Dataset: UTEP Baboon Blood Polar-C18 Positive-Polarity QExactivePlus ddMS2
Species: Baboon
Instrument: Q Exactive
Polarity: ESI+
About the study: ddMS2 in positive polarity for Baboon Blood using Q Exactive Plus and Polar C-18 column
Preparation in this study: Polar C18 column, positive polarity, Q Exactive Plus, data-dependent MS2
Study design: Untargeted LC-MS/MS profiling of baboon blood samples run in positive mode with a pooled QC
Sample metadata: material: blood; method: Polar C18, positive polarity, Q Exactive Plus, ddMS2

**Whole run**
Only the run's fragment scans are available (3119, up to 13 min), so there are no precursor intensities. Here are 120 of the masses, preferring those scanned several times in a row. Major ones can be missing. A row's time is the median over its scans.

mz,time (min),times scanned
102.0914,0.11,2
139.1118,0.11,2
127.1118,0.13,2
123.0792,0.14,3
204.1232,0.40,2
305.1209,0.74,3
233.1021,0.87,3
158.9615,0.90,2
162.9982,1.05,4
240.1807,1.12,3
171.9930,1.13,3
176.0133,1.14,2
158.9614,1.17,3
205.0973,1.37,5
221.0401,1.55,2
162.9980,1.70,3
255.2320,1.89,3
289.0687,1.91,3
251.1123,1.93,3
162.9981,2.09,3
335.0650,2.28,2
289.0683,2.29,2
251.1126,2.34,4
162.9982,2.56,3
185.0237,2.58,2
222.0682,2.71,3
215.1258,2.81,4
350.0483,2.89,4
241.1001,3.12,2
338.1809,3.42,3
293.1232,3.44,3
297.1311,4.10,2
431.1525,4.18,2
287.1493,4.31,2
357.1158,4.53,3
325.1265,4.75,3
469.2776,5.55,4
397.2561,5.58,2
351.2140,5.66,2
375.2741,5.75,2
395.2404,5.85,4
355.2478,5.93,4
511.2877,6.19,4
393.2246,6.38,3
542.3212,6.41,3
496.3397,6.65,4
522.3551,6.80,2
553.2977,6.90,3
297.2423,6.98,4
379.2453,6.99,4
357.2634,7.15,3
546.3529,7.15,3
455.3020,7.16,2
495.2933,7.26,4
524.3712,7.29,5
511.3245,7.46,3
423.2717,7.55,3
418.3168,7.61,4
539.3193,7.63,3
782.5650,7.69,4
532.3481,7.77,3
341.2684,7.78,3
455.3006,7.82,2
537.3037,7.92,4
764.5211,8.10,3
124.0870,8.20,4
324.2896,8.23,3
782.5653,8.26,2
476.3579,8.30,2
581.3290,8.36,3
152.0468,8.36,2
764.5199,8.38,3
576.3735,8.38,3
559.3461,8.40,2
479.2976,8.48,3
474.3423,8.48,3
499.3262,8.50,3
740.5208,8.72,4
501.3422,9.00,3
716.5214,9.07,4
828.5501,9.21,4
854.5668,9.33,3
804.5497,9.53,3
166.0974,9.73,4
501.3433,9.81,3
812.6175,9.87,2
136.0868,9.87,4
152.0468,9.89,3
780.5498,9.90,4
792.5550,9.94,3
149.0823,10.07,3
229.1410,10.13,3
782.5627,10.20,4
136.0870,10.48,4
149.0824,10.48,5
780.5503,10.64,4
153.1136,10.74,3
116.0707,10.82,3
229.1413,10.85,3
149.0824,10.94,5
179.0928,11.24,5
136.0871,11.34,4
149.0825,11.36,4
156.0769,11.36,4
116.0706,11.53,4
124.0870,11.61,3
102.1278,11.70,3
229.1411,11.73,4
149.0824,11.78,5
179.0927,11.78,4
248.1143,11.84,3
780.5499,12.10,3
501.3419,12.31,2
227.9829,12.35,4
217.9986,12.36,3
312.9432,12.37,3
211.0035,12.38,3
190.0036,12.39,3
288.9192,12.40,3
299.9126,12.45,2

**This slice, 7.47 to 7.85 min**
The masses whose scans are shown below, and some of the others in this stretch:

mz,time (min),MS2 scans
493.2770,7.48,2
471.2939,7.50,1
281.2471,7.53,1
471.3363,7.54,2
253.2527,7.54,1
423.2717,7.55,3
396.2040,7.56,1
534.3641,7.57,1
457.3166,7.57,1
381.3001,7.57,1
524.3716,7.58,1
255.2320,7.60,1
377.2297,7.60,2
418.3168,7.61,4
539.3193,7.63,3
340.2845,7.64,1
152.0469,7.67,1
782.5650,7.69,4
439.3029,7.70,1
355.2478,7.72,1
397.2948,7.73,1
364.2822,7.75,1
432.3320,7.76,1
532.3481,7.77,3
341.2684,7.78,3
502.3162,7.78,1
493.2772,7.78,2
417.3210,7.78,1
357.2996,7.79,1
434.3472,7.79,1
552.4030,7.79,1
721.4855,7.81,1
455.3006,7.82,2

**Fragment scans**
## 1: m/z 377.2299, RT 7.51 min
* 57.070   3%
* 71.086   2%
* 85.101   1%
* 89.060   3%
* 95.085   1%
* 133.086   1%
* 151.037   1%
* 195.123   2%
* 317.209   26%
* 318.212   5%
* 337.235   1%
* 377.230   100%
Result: Ion C20H34NaO5+, likely [M+Na]+ of C20H34O5; structure open.
Candidates for C20H34O5 [M+Na]+, with the chance of each: 1-O-acetyl hygrophorone E12, CCCCCCCCCCCCC(=O)C1(O)C(O)C=CC1OC(C)=O: 0.08; 1-(2-hydroxy-4-methyl-5-oxo-2H-furan-3-yl)tridecyl acetate, CCCCCCCCCCCCC(OC(C)=O)C1=C(C)C(=O)OC1O: 0.03; something else: 0.89
Peak formulas, by exact mass: m/z 57.070 C4H9+; m/z 71.086 C5H11+; m/z 85.101 C6H13+; m/z 195.123 C8H19O5+; m/z 317.209 C18H30NaO3+ (loss of C2H4O2); m/z 377.230 C20H34NaO5+ (precursor)

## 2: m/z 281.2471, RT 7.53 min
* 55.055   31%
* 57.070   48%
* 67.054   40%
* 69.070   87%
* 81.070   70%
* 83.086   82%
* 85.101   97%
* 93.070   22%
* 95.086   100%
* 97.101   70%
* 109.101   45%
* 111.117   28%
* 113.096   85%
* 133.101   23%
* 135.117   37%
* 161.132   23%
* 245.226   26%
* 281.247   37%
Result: Ion formula C18H33O2+; adduct and structure open.
Peak formulas, by exact mass: m/z 55.055 C4H7+; m/z 57.070 C4H9+; m/z 67.054 C5H7+; m/z 69.070 C5H9+; m/z 81.070 C6H9+; m/z 83.086 C6H11+; m/z 85.101 C6H13+; m/z 93.070 C7H9+; m/z 95.086 C7H11+; m/z 97.101 C7H13+; m/z 109.101 C8H13+; m/z 111.117 C8H15+; m/z 113.096 C7H13O+; m/z 133.101 C10H13+; m/z 135.117 C10H15+; m/z 245.226 C18H29+ (loss of 2 H2O); m/z 281.247 C18H33O2+ (precursor)

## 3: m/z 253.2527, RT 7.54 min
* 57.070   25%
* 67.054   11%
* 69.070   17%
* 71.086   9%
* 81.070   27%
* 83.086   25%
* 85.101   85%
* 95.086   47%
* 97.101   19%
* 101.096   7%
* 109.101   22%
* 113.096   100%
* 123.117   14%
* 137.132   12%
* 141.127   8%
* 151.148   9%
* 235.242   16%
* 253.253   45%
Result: Ion formula C17H33O+; adduct and structure open.
Peak formulas, by exact mass: m/z 57.070 C4H9+; m/z 67.054 C5H7+; m/z 69.070 C5H9+; m/z 71.086 C5H11+; m/z 81.070 C6H9+; m/z 83.086 C6H11+; m/z 85.101 C6H13+; m/z 95.086 C7H11+; m/z 97.101 C7H13+; m/z 101.096 C6H13O+; m/z 109.101 C8H13+; m/z 113.096 C7H13O+; m/z 123.117 C9H15+; m/z 137.132 C10H17+; m/z 141.127 C9H17O+; m/z 151.148 C11H19+; m/z 235.242 C17H31+ (loss of H2O); m/z 253.253 C17H33O+ (precursor)

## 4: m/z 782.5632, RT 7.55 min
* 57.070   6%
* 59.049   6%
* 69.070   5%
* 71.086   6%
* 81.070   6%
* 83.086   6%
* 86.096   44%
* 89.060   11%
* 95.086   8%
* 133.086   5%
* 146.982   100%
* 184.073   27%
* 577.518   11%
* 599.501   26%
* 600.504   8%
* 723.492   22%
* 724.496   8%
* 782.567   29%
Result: [M+Na]+ of PC 34:1, C42H82NO8P.
Peak formulas, by exact mass: m/z 57.070 C4H9+; m/z 59.049 C3H7O+; m/z 69.070 C5H9+; m/z 71.086 C5H11+; m/z 81.070 C6H9+; m/z 83.086 C6H11+; m/z 86.096 C5H12N+; m/z 95.086 C7H11+; m/z 146.982 C2H5NaO4P+; m/z 599.501 C37H68NaO4+; m/z 723.492 C39H73NaO8P+ (loss of C3H9N); m/z 782.567 C42H82NNaO8P+ (precursor)

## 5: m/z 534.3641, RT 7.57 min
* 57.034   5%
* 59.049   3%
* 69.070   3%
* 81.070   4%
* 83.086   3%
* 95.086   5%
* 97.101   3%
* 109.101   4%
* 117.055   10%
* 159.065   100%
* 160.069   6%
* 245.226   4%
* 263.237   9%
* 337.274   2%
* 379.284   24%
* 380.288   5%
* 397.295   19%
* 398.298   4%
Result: Ion C27H52NO9+, likely [M+NH4]+ of C27H48O9; structure open.
Peak formulas, by exact mass: m/z 57.034 C3H5O+; m/z 95.086 C7H11+; m/z 117.055 C5H9O3+; m/z 159.065 C7H11O4+; m/z 263.237 C18H31O+; m/z 397.295 C23H41O5+

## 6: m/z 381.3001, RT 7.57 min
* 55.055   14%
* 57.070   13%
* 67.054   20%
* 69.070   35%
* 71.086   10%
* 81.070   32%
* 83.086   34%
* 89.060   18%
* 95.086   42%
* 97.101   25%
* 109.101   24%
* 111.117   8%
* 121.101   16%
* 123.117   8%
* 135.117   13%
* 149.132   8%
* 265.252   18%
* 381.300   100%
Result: Ion formula C23H41O4+; adduct and structure open. Possibly formed in the source.
Peak formulas, by exact mass: m/z 55.055 C4H7+; m/z 57.070 C4H9+; m/z 67.054 C5H7+; m/z 69.070 C5H9+; m/z 71.086 C5H11+; m/z 81.070 C6H9+; m/z 83.086 C6H11+; m/z 95.086 C7H11+; m/z 97.101 C7H13+; m/z 109.101 C8H13+; m/z 111.117 C8H15+; m/z 121.101 C9H13+; m/z 123.117 C9H15+; m/z 135.117 C10H15+; m/z 149.132 C11H17+; m/z 265.252 C18H33O+; m/z 381.300 C23H41O4+ (precursor)

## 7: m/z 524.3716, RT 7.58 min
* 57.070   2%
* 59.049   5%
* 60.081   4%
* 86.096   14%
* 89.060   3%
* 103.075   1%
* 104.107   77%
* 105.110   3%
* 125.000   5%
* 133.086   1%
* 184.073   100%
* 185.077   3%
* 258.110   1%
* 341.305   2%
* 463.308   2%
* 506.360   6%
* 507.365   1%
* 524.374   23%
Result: LPC 18:0, C26H54NO7P, [M+H]+; lysophosphatidylcholine by its class-specific fragments.
Peak formulas, by exact mass: m/z 59.049 C3H7O+; m/z 60.081 C3H10N+; m/z 86.096 C5H12N+; m/z 104.107 C5H14NO+; m/z 125.000 C2H6O4P+; m/z 184.073 C5H15NO4P+; m/z 506.360 C26H53NO6P+ (loss of H2O); m/z 524.374 C26H55NO7P+ (precursor)

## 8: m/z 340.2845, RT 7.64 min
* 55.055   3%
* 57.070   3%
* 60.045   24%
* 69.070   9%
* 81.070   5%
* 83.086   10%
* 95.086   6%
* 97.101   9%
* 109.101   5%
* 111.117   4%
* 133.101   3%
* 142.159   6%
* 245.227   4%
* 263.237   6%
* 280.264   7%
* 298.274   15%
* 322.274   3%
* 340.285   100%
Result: Ion C20H38NO3+, likely [M+H]+ of C20H37NO3; structure open.
Peak formulas, by exact mass: m/z 55.055 C4H7+; m/z 57.070 C4H9+; m/z 60.045 C2H6NO+; m/z 69.070 C5H9+; m/z 81.070 C6H9+; m/z 83.086 C6H11+; m/z 95.086 C7H11+; m/z 97.101 C7H13+; m/z 109.101 C8H13+; m/z 111.117 C8H15+; m/z 133.101 C10H13+; m/z 142.159 C9H20N+; m/z 245.227 C18H29+; m/z 263.237 C18H31O+ (loss of C2H7NO2); m/z 280.264 C18H34NO+ (loss of C2H4O2); m/z 298.274 C18H36NO2+ (loss of C2H2O); m/z 322.274 C20H36NO2+ (loss of H2O); m/z 340.285 C20H38NO3+ (precursor)

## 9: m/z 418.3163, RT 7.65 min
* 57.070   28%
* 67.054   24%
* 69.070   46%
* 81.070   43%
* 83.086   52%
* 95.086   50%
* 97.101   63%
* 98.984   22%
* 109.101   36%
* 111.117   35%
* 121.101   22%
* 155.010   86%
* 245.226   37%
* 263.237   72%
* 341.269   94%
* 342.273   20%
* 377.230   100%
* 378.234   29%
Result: Ion C22H44NO6+, likely [M+NH4]+ of C22H40O6; structure open.
Candidates for C22H40O6 [M+NH4]+, with the chance of each: 9,10-diacetyloxyoctadecanoic acid, CCCCCCCCC(OC(C)=O)C(CCCCCCCC(=O)O)OC(C)=O: 0.15; CCCCCCCCCCCCCCCC(OC(C)=O)C(OC(C)=O)C(=O)O (in silico): 0.03; something else: 0.82
Peak formulas, by exact mass: m/z 57.070 C4H9+; m/z 67.054 C5H7+; m/z 69.070 C5H9+; m/z 81.070 C6H9+; m/z 83.086 C6H11+; m/z 95.086 C7H11+; m/z 97.101 C7H13+; m/z 109.101 C8H13+; m/z 111.117 C8H15+; m/z 121.101 C9H13+; m/z 341.269 C20H37O4+ (loss of C2H7NO2)

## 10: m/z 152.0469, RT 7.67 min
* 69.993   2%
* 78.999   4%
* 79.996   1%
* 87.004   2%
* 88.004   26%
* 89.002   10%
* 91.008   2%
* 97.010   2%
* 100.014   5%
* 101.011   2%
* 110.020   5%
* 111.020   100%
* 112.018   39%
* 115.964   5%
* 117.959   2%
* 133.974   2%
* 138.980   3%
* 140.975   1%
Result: Tentative composition C6H11KNO+. This ion alone may not settle the call.
Peak formulas, by exact mass: m/z 111.020 C4H8KO+ (loss of C2H3N)

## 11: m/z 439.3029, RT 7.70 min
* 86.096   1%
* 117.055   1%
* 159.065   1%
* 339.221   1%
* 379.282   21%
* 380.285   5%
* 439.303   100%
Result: Ion C23H44NaO6+, likely [M+Na]+ of C23H44O6; structure open.
Peak formulas, by exact mass: m/z 379.282 C21H40NaO4+ (loss of C2H4O2); m/z 439.303 C23H44NaO6+ (precursor)

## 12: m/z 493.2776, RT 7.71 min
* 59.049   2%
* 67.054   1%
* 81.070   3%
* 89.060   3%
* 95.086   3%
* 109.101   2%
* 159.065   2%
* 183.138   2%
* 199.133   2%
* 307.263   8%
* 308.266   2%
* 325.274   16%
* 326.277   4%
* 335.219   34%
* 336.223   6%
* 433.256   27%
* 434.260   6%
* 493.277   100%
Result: Ion C25H42NaO8+, likely [M+Na]+ of C25H42O8; structure open. Class: Glycerolipids.
Peak formulas, by exact mass: m/z 59.049 C3H7O+; m/z 67.054 C5H7+; m/z 81.070 C6H9+; m/z 89.060 C4H9O2+; m/z 95.086 C7H11+; m/z 109.101 C8H13+; m/z 159.065 C7H11O4+; m/z 183.138 C11H19O2+; m/z 199.133 C11H19O3+; m/z 307.263 C20H35O2+; m/z 325.274 C20H37O3+; m/z 335.219 C18H32NaO4+; m/z 433.256 C23H38NaO6+ (loss of C2H4O2); m/z 493.277 C25H42NaO8+ (precursor)

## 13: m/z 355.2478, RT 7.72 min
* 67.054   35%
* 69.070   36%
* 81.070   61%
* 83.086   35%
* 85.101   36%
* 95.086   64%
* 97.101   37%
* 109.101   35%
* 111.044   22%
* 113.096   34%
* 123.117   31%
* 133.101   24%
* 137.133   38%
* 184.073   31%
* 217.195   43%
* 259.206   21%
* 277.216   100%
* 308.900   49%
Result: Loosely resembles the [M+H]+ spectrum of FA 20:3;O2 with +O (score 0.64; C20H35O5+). Candidate ion formulas, none certain: C20H35O5+, score 0.69. Under C20H35O5+: peaks explained: 277.216 C18H29O2+, 259.206 C18H27O+, 217.195 C16H25+, 137.133 C10H17+, 133.101 C10H13+, 123.117 C9H15+, 113.096 C7H13O+, 111.044 C6H7O2+, 109.101 C8H13+, 97.101 C7H13+, 95.086 C7H11+, 85.101 C6H13+, 83.086 C6H11+, 81.070 C6H9+, 69.070 C5H9+, 67.054 C5H7+.

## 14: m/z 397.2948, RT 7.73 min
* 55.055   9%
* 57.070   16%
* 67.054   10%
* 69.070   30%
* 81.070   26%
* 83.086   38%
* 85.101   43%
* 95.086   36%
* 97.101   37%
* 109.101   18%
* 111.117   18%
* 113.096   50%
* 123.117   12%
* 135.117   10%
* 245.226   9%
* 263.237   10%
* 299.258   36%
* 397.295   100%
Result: Ion formula C23H41O5+; adduct and structure open.
Peak formulas, by exact mass: m/z 55.055 C4H7+; m/z 57.070 C4H9+; m/z 67.054 C5H7+; m/z 69.070 C5H9+; m/z 81.070 C6H9+; m/z 83.086 C6H11+; m/z 85.101 C6H13+; m/z 95.086 C7H11+; m/z 97.101 C7H13+; m/z 109.101 C8H13+; m/z 111.117 C8H15+; m/z 113.096 C7H13O+; m/z 123.117 C9H15+; m/z 135.117 C10H15+; m/z 245.226 C18H29+; m/z 263.237 C18H31O+; m/z 299.258 C18H35O3+ (loss of C5H6O2); m/z 397.295 C23H41O5+ (precursor)

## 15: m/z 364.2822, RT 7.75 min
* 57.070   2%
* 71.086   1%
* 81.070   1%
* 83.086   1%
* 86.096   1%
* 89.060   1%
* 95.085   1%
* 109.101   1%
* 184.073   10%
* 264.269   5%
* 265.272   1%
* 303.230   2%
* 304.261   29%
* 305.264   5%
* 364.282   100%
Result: Precursor loses C2H4O2 to 304.261. Small ions: 57.070 C4H9+.

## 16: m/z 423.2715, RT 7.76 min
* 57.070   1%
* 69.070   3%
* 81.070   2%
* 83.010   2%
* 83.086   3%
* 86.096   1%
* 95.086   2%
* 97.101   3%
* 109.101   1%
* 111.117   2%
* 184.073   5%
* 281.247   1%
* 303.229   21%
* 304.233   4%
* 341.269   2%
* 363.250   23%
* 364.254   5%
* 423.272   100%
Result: Comes out with scan 9, and together they fit one molecule, C22H40O6, as [M+NH4]+ there and [M+Na]+ here. So this ion is probably C22H40NaO6+.
Peak formulas, by exact mass: m/z 57.070 C4H9+; m/z 69.070 C5H9+; m/z 81.070 C6H9+; m/z 83.010 C2H4NaO2+; m/z 83.086 C6H11+; m/z 95.086 C7H11+; m/z 97.101 C7H13+; m/z 109.101 C8H13+; m/z 111.117 C8H15+; m/z 281.247 C18H33O2+; m/z 303.229 C18H32NaO2+; m/z 341.269 C20H37O4+ (loss of C2H3NaO2); m/z 363.250 C20H36NaO4+ (loss of C2H4O2); m/z 423.272 C22H40NaO6+ (precursor)

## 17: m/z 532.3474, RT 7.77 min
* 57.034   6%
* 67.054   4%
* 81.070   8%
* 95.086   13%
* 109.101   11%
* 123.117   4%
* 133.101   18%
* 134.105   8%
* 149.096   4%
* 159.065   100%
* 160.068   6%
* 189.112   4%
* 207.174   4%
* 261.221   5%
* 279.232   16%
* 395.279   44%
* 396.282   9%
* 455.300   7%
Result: Ion C27H50NO9+, likely [M+NH4]+ of C27H46O9; structure open.
Peak formulas, by exact mass: m/z 57.034 C3H5O+; m/z 67.054 C5H7+; m/z 81.070 C6H9+; m/z 95.086 C7H11+; m/z 109.101 C8H13+; m/z 133.101 C10H13+; m/z 159.065 C7H11O4+; m/z 261.221 C18H29O+; m/z 279.232 C18H31O2+; m/z 395.279 C23H39O5+; m/z 455.300 C25H43O7+ (loss of C2H7NO2)

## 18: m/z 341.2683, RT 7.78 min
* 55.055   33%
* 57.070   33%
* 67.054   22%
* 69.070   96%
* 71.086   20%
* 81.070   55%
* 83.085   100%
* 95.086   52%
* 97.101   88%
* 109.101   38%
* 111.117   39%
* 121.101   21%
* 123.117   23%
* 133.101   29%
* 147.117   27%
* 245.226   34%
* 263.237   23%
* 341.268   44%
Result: Ion formula C20H37O4+; adduct and structure open.
Peak formulas, by exact mass: m/z 55.055 C4H7+; m/z 57.070 C4H9+; m/z 67.054 C5H7+; m/z 69.070 C5H9+; m/z 71.086 C5H11+; m/z 81.070 C6H9+; m/z 83.085 C6H11+; m/z 95.086 C7H11+; m/z 97.101 C7H13+; m/z 109.101 C8H13+; m/z 111.117 C8H15+; m/z 121.101 C9H13+; m/z 123.117 C9H15+; m/z 133.101 C10H13+; m/z 147.117 C11H15+; m/z 245.226 C18H29+; m/z 263.237 C18H31O+ (loss of C2H6O3); m/z 341.268 C20H37O4+ (precursor)

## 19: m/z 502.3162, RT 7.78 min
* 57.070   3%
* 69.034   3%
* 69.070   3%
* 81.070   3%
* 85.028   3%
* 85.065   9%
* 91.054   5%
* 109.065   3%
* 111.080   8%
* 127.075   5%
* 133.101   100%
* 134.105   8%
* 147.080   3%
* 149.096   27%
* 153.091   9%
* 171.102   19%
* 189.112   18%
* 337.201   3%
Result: [M+NH4]+ of C29H40O6; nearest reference CCCc1ccc(C2OC(C(O)CO)C3OC(c4ccc(CCC)cc4)OC(CCC)C3O2)cc1, or a close isomer.
Peak formulas, by exact mass: m/z 85.065 C5H9O+; m/z 91.054 C7H7+; m/z 109.065 C7H9O+; m/z 133.101 C10H13+; m/z 147.080 C10H11O+; m/z 149.096 C10H13O+; m/z 153.091 C9H13O2+; m/z 171.102 C9H15O3+; m/z 189.112 C9H17O4+

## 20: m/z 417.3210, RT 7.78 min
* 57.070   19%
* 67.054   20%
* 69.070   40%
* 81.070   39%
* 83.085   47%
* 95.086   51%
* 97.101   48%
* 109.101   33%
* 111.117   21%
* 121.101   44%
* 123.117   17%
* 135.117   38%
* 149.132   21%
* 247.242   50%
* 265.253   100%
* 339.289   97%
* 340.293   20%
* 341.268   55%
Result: Comes out with scan 11, and together they fit one molecule, C23H44O6, as [M+Na]+ there and [M+H]+ here. That would make the ion C23H45O6+.
Peak formulas, by exact mass: m/z 57.070 C4H9+; m/z 67.054 C5H7+; m/z 69.070 C5H9+; m/z 81.070 C6H9+; m/z 83.085 C6H11+; m/z 95.086 C7H11+; m/z 97.101 C7H13+; m/z 109.101 C8H13+; m/z 111.117 C8H15+; m/z 121.101 C9H13+; m/z 123.117 C9H15+; m/z 135.117 C10H15+; m/z 149.132 C11H17+; m/z 265.253 C18H33O+; m/z 339.289 C21H39O3+ (loss of C2H6O3); m/z 341.268 C20H37O4+ (loss of C3H8O2)

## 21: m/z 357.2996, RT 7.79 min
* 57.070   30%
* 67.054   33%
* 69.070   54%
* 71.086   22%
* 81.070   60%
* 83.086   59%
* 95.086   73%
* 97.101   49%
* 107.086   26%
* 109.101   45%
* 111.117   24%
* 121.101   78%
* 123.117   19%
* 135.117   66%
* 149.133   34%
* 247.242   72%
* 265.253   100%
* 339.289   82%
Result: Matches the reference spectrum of MG 18:1: C21H40O4, ion [M+H]+.
Peak formulas, by exact mass: m/z 57.070 C4H9+; m/z 67.054 C5H7+; m/z 69.070 C5H9+; m/z 71.086 C5H11+; m/z 81.070 C6H9+; m/z 83.086 C6H11+; m/z 95.086 C7H11+; m/z 97.101 C7H13+; m/z 107.086 C8H11+; m/z 109.101 C8H13+; m/z 111.117 C8H15+; m/z 121.101 C9H13+; m/z 123.117 C9H15+; m/z 135.117 C10H15+; m/z 149.133 C11H17+; m/z 247.242 C18H31+; m/z 265.253 C18H33O+ (loss of C3H8O3); m/z 339.289 C21H39O3+ (loss of H2O)

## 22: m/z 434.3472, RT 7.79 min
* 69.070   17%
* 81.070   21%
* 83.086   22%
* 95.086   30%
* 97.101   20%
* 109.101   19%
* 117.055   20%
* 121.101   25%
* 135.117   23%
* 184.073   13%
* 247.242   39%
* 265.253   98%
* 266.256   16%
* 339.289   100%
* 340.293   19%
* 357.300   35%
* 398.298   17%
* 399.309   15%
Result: Ion formula C23H48NO6+; adduct and structure open. This ion alone may not settle the call.
Peak formulas, by exact mass: m/z 69.070 C5H9+; m/z 81.070 C6H9+; m/z 83.086 C6H11+; m/z 95.086 C7H11+; m/z 97.101 C7H13+; m/z 109.101 C8H13+; m/z 117.055 C5H9O3+; m/z 121.101 C9H13+; m/z 135.117 C10H15+; m/z 339.289 C21H39O3+; m/z 357.300 C21H41O4+ (loss of C2H7NO2); m/z 399.309 C23H43O5+ (loss of H2O + NH3)

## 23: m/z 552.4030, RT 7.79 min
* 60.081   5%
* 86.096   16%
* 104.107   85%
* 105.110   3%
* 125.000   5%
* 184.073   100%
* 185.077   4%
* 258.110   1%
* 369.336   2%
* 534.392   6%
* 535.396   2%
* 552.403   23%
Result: LPC 20:0, C28H58NO7P, [M+H]+; lysophosphatidylcholine by its class-specific fragments.
Peak formulas, by exact mass: m/z 60.081 C3H10N+; m/z 86.096 C5H12N+; m/z 104.107 C5H14NO+; m/z 125.000 C2H6O4P+; m/z 184.073 C5H15NO4P+; m/z 534.392 C28H57NO6P+ (loss of H2O); m/z 552.403 C28H59NO7P+ (precursor)

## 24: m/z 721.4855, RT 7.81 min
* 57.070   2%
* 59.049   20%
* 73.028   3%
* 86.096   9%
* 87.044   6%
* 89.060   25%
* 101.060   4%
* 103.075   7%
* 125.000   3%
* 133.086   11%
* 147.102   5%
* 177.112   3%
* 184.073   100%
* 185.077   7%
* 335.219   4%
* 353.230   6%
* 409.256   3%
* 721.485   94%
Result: Small ions: 133.086 C6H13O3+, 103.075 C5H11O2+, 89.060 C4H9O2+, 87.044 C4H7O2+, 86.096 C5H12N+, 59.049 C3H7O+. Possible markers: 89.060 (polyethylene glycol unit).

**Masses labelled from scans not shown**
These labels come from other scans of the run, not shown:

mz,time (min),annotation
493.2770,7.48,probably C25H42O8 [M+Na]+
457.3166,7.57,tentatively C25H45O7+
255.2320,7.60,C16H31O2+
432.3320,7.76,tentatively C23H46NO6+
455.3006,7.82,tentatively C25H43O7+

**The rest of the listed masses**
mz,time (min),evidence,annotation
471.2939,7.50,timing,probably [M+H]+ of the molecule that gives 493.2770 (C25H42O8)
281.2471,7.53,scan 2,C18H33O2+
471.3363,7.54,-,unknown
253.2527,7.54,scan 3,C17H33O+
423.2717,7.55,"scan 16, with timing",probably [M+Na]+ of the molecule that gives 418.3168 (C22H40O6)
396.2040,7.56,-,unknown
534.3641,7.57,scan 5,probably C27H48O9 [M+NH4]+
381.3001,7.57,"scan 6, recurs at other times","C23H41O4+ (perhaps background, or a peak's tail)"
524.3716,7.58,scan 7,"LPC 18:0, C26H54NO7P [M+H]+"
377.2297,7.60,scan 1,probably C20H34O5 [M+Na]+
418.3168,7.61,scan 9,probably C22H40O6 [M+NH4]+
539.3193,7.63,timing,probably [M+Na]+ of the molecule that gives 534.3641 (C27H48O9)
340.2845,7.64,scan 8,probably C20H37NO3 [M+H]+
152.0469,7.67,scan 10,tentatively C6H11KNO+
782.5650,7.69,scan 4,"PC 34:1, C42H82NO8P [M+Na]+"
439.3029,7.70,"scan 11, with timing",probably [M+Na]+ of the molecule that gives 417.3210 (C23H44O6)
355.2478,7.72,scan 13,unknown
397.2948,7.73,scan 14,C23H41O5+
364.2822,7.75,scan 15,unknown
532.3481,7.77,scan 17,probably C27H46O9 [M+NH4]+
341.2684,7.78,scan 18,C20H37O4+
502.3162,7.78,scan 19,"tentatively CCCc1ccc(C2OC(C(O)CO)C3OC(c4ccc(CCC)cc4)OC(CCC)C3O2)cc1 or an isomer, C29H40O6 [M+NH4]+"
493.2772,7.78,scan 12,probably C25H42O8 [M+Na]+
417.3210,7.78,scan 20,probably C23H44O6 [M+H]+
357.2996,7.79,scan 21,"putatively MG 18:1, C21H40O4 [M+H]+"
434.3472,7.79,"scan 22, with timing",probably [M+NH4]+ of the molecule that gives 417.3210 (C23H44O6)
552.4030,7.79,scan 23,"LPC 20:0, C28H58NO7P [M+H]+"
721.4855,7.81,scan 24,unknown

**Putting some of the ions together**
- At 7.48 min, 2 masses probably come from one molecule, C25H42O8: 493.2770 [M+Na]+ and 471.2939 [M+H]+.
- At 7.57 min, 2 masses probably come from one molecule, C27H48O9: 534.3641 [M+NH4]+ and 539.3193 [M+Na]+.
- At 7.61 min, 2 masses probably come from one molecule, C22H40O6: 418.3168 [M+NH4]+ and 423.2717 [M+Na]+.
- At 7.78 min, 3 masses probably come from one molecule, C23H44O6: 417.3210 [M+H]+, 439.3029 [M+Na]+ and 434.3472 [M+NH4]+.